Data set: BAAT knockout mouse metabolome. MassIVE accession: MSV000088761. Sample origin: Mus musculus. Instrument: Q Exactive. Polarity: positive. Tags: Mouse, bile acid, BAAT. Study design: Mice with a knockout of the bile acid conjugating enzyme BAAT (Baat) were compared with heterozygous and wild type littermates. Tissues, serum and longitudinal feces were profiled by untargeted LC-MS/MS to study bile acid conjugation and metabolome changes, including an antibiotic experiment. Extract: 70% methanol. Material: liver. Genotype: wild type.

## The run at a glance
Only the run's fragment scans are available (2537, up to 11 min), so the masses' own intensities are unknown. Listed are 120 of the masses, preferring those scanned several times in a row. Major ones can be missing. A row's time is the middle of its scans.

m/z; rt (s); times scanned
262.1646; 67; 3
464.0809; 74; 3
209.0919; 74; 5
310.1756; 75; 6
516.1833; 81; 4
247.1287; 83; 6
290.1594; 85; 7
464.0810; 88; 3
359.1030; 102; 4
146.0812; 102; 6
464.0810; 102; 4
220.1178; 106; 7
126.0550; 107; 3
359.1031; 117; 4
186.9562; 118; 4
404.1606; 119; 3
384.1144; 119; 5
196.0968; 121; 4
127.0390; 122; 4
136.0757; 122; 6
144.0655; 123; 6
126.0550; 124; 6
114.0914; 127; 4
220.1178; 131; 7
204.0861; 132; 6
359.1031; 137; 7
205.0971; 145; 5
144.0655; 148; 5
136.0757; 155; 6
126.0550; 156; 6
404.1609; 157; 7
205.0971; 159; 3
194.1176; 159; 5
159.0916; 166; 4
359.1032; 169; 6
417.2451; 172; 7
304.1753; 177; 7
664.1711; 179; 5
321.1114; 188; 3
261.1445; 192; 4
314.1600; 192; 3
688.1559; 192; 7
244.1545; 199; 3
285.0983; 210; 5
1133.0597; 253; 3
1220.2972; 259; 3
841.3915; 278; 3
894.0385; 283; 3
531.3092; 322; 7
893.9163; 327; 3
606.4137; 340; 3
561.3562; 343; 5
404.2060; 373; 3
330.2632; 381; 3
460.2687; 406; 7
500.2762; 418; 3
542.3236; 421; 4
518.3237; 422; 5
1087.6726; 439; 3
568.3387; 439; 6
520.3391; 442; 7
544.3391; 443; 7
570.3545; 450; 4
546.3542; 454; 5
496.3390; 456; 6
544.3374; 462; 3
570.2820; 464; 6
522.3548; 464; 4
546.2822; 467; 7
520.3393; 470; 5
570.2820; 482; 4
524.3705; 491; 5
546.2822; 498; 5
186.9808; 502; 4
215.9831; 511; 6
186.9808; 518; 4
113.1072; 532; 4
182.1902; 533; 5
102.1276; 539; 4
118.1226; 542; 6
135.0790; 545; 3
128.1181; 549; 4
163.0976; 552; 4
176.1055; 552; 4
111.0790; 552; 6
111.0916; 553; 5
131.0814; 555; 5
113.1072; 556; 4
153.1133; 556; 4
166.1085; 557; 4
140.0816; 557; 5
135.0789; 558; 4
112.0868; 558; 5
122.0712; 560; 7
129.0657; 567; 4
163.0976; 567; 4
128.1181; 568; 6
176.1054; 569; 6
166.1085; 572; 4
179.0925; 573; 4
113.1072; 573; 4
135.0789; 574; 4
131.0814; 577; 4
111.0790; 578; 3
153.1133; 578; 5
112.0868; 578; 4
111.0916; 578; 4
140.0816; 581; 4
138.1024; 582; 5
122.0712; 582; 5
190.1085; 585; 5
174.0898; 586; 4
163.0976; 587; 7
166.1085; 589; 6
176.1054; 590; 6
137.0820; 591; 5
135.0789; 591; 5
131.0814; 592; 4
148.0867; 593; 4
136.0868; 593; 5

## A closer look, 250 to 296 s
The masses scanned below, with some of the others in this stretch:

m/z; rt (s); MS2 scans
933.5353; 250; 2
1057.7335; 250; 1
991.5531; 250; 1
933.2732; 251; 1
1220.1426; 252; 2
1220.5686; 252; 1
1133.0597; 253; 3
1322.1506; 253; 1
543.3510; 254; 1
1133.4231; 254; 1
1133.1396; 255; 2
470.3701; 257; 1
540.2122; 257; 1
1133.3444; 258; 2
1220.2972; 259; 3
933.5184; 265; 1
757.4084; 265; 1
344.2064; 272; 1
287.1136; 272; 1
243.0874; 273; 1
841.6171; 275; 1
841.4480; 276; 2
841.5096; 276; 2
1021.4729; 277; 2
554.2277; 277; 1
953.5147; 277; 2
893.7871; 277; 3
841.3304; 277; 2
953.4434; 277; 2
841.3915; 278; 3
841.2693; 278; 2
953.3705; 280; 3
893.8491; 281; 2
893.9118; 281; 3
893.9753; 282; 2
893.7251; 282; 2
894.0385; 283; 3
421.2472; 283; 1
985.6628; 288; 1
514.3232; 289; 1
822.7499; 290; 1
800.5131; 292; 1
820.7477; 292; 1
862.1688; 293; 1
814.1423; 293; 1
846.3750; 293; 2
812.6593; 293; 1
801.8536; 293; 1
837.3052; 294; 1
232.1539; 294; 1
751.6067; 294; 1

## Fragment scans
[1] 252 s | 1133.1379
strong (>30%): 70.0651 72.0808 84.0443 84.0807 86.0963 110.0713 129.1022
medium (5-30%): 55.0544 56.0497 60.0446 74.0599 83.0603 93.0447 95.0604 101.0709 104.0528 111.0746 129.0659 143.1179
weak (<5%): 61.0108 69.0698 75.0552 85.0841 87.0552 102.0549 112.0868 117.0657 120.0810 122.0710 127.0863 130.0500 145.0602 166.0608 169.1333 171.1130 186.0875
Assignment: By mass alone: 110.0713 C5H8N3+, 86.0963 C5H12N+, 84.0807 C5H10N+, 84.0443 C4H6NO+, 70.0651 C4H8N+. Often a marker: 110.0713 (histidine immonium), 86.0963 (leucine or isoleucine immonium), 84.0807 (lysine or pipecolate immonium); isomers are possible.

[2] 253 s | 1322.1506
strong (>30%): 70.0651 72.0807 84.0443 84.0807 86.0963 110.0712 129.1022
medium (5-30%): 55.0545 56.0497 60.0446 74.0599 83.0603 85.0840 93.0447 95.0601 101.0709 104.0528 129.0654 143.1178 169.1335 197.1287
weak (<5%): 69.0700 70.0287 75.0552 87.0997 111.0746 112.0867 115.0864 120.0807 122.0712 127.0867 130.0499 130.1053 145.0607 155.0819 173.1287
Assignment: By mass alone: 129.1022 C6H13N2O+, 110.0712 C5H8N3+, 86.0963 C5H12N+, 84.0807 C5H10N+, 70.0651 C4H8N+. Often a marker: 110.0712 (histidine immonium), 86.0963 (leucine or isoleucine immonium), 84.0807 (lysine or pipecolate immonium); isomers are possible.

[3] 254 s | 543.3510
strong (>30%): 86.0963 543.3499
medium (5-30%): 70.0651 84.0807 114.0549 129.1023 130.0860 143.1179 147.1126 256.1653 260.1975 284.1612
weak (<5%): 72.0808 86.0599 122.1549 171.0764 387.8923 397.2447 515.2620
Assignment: Ion formula probably C25H47N6O7+. Estimated probability 0.60.

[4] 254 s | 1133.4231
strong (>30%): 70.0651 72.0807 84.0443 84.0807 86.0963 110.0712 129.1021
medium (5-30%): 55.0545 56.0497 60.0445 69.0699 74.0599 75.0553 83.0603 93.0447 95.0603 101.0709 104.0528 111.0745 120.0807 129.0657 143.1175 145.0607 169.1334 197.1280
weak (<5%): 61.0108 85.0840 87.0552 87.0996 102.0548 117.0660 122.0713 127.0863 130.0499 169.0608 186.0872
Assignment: By mass alone: 110.0712 C5H8N3+, 86.0963 C5H12N+, 84.0807 C5H10N+, 84.0443 C4H6NO+, 70.0651 C4H8N+. Often a marker: 110.0712 (histidine immonium), 86.0963 (leucine or isoleucine immonium), 84.0807 (lysine or pipecolate immonium); isomers are possible.

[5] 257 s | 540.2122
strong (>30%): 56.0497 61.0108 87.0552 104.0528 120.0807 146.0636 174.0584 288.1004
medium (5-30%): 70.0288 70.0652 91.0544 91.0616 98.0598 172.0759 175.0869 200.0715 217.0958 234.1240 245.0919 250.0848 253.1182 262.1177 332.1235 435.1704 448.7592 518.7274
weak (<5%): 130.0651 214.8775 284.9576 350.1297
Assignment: Likely formula C23H33N5O8S ([M+H]+, ion C23H34N5O8S+). Estimated probability 0.97. Class: Polypeptides.
Chance of each structure for C23H33N5O8S [M+H]+:
  CSCCC(NC(C)=O)C(=O)NC(CC(N)=O)C(=O)NC(Cc1ccccc1)C(=O)NC(CO)C(=O)O (in silico): 0.23
  none of these: 0.77

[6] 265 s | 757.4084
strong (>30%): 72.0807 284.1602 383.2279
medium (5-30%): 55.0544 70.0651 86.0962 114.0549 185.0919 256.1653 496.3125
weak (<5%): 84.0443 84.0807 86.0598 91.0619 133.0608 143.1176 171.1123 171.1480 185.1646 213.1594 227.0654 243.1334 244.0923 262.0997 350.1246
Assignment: Likely formula C33H56N8O12 ([M+H]+, ion C33H57N8O12+). Estimated probability 0.97. Class: Carboxylic acids and derivatives.

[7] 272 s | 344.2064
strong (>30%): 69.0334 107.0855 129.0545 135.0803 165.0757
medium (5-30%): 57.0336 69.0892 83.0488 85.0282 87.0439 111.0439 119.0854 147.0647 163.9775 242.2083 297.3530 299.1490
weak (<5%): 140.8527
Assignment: Ion formula probably C17H30NO6+. Estimated probability 0.64.

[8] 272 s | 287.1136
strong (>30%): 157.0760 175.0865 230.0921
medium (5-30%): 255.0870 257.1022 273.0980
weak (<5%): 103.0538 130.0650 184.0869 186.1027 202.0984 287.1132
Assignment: Likely formula C14H14N4O3 ([M+H]+, ion C14H15N4O3+). Estimated probability 0.96. Class: Pteridines and derivatives.
Chance of each structure for C14H14N4O3 [M+H]+:
  10-(methoxymethyl)-7,8-dimethylbenzo[g]pteridine-2,4-dione, COCn1c2nc(=O)[nH]c(=O)c-2nc2cc(C)c(C)cc21: 0.32
  10-(2-hydroxyethyl)-7,8-dimethylbenzo[g]pteridine-2,4-dione, Cc1cc2nc3c(=O)[nH]c(=O)nc-3n(CCO)c2cc1C: 0.08
  COCn1c(=O)nc(O)c2nc3cc(C)c(C)cc3nc21 (in silico): 0.04
  Cc1cc2c(cc1C)[n+]([O-])c1c(=O)n(C)c(=O)nc-1n2C: 0.03
  none of these: 0.53

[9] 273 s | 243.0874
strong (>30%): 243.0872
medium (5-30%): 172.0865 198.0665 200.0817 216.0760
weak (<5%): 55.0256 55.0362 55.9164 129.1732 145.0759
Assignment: Mass differences fit HCN to 216.0760, HNCO to 200.0817, CH3NO to 198.0665. [M+H]+ of C12H10N4O2; best candidate, uncertain: lumichrome, Cc1cc2nc3[nH]c(=O)[nH]c(=O)c3nc2cc1C. Estimated probability 0.70. Class: Pteridines and derivatives.
Chance of each structure for C12H10N4O2 [M+H]+:
  lumichrome, Cc1cc2nc3[nH]c(=O)[nH]c(=O)c3nc2cc1C: 0.70
  none of these: 0.30

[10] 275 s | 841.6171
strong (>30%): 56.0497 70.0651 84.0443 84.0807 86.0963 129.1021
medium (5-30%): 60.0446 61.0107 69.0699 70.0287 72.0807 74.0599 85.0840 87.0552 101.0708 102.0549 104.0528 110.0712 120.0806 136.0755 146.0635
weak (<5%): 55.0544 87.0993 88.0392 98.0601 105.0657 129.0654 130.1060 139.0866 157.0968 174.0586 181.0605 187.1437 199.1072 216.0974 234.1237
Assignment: By mass alone: 129.1021 C6H13N2O+, 86.0963 C5H12N+, 84.0807 C5H10N+, 84.0443 C4H6NO+, 70.0651 C4H8N+. Often a marker: 86.0963 (leucine or isoleucine immonium), 84.0807 (lysine or pipecolate immonium), 84.0443 (glutamate or glutamine fragment); isomers are possible.

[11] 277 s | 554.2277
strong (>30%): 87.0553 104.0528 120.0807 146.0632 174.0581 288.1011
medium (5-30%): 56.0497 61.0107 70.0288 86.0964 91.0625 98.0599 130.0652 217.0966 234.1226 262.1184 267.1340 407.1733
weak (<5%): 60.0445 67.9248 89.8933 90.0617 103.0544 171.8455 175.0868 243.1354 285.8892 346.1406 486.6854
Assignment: Likely formula C24H35N5O8S ([M+H]+, ion C24H36N5O8S+). Estimated probability 0.99.

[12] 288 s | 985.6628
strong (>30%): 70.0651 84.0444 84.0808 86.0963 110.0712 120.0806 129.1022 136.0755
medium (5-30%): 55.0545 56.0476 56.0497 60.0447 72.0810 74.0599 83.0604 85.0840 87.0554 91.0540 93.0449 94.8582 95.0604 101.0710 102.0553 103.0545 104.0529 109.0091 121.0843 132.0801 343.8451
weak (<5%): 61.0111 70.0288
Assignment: By mass alone: 120.0806 C8H10N+, 110.0712 C5H8N3+, 86.0963 C5H12N+, 84.0808 C5H10N+, 70.0651 C4H8N+. Often a marker: 120.0806 (phenylalanine immonium), 110.0712 (histidine immonium), 86.0963 (leucine or isoleucine immonium); isomers are possible.

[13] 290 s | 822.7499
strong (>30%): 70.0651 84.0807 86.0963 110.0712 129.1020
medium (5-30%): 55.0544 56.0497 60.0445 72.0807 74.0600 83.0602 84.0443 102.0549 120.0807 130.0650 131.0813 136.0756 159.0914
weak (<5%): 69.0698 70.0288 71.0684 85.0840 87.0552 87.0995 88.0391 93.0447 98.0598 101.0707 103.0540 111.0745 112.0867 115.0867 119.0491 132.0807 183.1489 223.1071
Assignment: By mass alone: 129.1020 C6H13N2O+, 110.0712 C5H8N3+, 86.0963 C5H12N+, 84.0807 C5H10N+, 70.0651 C4H8N+. Often a marker: 110.0712 (histidine immonium), 86.0963 (leucine or isoleucine immonium), 84.0807 (lysine or pipecolate immonium); isomers are possible.

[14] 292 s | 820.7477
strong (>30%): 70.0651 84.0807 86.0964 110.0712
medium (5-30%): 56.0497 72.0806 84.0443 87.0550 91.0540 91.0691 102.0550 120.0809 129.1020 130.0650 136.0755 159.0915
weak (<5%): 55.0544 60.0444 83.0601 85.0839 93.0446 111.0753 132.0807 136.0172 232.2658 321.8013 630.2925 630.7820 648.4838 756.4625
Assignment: By mass alone: 120.0809 C8H10N+, 110.0712 C5H8N3+, 86.0964 C5H12N+, 84.0807 C5H10N+, 70.0651 C4H8N+. Often a marker: 120.0809 (phenylalanine immonium), 110.0712 (histidine immonium), 86.0964 (leucine or isoleucine immonium); isomers are possible.

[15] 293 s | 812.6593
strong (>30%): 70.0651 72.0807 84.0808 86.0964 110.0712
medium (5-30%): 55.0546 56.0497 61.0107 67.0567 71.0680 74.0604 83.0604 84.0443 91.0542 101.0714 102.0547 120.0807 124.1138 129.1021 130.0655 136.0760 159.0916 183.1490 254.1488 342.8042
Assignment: By mass alone: 110.0712 C5H8N3+, 86.0964 C5H12N+, 84.0808 C5H10N+, 72.0807 C4H10N+, 70.0651 C4H8N+. Often a marker: 110.0712 (histidine immonium), 86.0964 (leucine or isoleucine immonium), 84.0808 (lysine or pipecolate immonium); isomers are possible.

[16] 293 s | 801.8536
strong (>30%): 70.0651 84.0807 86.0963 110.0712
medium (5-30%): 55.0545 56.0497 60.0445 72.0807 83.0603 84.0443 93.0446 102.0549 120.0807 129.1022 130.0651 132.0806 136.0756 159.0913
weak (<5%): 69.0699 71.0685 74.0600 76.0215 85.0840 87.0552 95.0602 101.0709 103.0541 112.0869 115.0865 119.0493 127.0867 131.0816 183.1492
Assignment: By mass alone: 129.1022 C6H13N2O+, 110.0712 C5H8N3+, 86.0963 C5H12N+, 84.0807 C5H10N+, 70.0651 C4H8N+. Often a marker: 110.0712 (histidine immonium), 86.0963 (leucine or isoleucine immonium), 84.0807 (lysine or pipecolate immonium); isomers are possible.

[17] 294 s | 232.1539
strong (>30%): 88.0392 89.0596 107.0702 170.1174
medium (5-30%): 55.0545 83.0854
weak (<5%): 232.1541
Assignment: Ion formula C11H22NO4+; adduct and structure open. Estimated probability 1.00.

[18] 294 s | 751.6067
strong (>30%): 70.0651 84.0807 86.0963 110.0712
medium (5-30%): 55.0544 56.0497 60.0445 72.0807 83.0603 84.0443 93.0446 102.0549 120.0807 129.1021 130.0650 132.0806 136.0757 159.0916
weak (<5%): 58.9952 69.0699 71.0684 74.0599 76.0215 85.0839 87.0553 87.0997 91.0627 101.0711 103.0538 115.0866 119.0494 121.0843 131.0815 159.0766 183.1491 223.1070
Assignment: By mass alone: 120.0807 C8H10N+, 110.0712 C5H8N3+, 86.0963 C5H12N+, 84.0807 C5H10N+, 70.0651 C4H8N+. Often a marker: 120.0807 (phenylalanine immonium), 110.0712 (histidine immonium), 86.0963 (leucine or isoleucine immonium); isomers are possible.

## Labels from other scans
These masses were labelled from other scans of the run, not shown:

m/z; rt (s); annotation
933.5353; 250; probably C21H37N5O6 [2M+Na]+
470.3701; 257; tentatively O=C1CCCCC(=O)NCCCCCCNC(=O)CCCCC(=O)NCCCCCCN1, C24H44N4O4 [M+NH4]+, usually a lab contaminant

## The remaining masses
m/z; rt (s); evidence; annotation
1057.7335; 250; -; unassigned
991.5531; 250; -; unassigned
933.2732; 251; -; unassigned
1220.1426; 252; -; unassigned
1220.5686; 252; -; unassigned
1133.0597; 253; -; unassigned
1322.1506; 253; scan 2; unassigned
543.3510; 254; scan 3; tentatively C25H47N6O7+
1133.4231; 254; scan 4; unassigned
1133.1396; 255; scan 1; unassigned
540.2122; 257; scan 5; probably C23H33N5O8S [M+H]+
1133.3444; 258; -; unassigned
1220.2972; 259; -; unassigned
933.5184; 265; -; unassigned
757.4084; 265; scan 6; probably C33H56N8O12 [M+H]+
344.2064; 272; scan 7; tentatively C17H30NO6+
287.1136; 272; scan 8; probably C14H14N4O3 [M+H]+
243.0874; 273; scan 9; tentatively lumichrome, C12H10N4O2 [M+H]+
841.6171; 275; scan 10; unassigned
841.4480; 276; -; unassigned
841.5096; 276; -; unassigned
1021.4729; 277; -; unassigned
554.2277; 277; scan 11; probably C24H35N5O8S [M+H]+
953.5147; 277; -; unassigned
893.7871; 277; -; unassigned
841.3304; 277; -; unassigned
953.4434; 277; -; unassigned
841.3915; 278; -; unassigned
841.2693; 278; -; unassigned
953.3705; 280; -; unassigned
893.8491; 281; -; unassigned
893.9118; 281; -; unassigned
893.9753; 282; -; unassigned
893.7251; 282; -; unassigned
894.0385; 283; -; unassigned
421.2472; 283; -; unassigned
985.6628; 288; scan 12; unassigned
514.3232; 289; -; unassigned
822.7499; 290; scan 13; unassigned
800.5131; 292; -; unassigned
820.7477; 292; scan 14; unassigned
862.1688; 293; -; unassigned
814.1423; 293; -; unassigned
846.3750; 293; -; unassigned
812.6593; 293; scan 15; unassigned
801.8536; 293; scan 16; unassigned
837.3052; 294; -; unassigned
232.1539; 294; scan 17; C11H22NO4+
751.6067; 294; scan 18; unassigned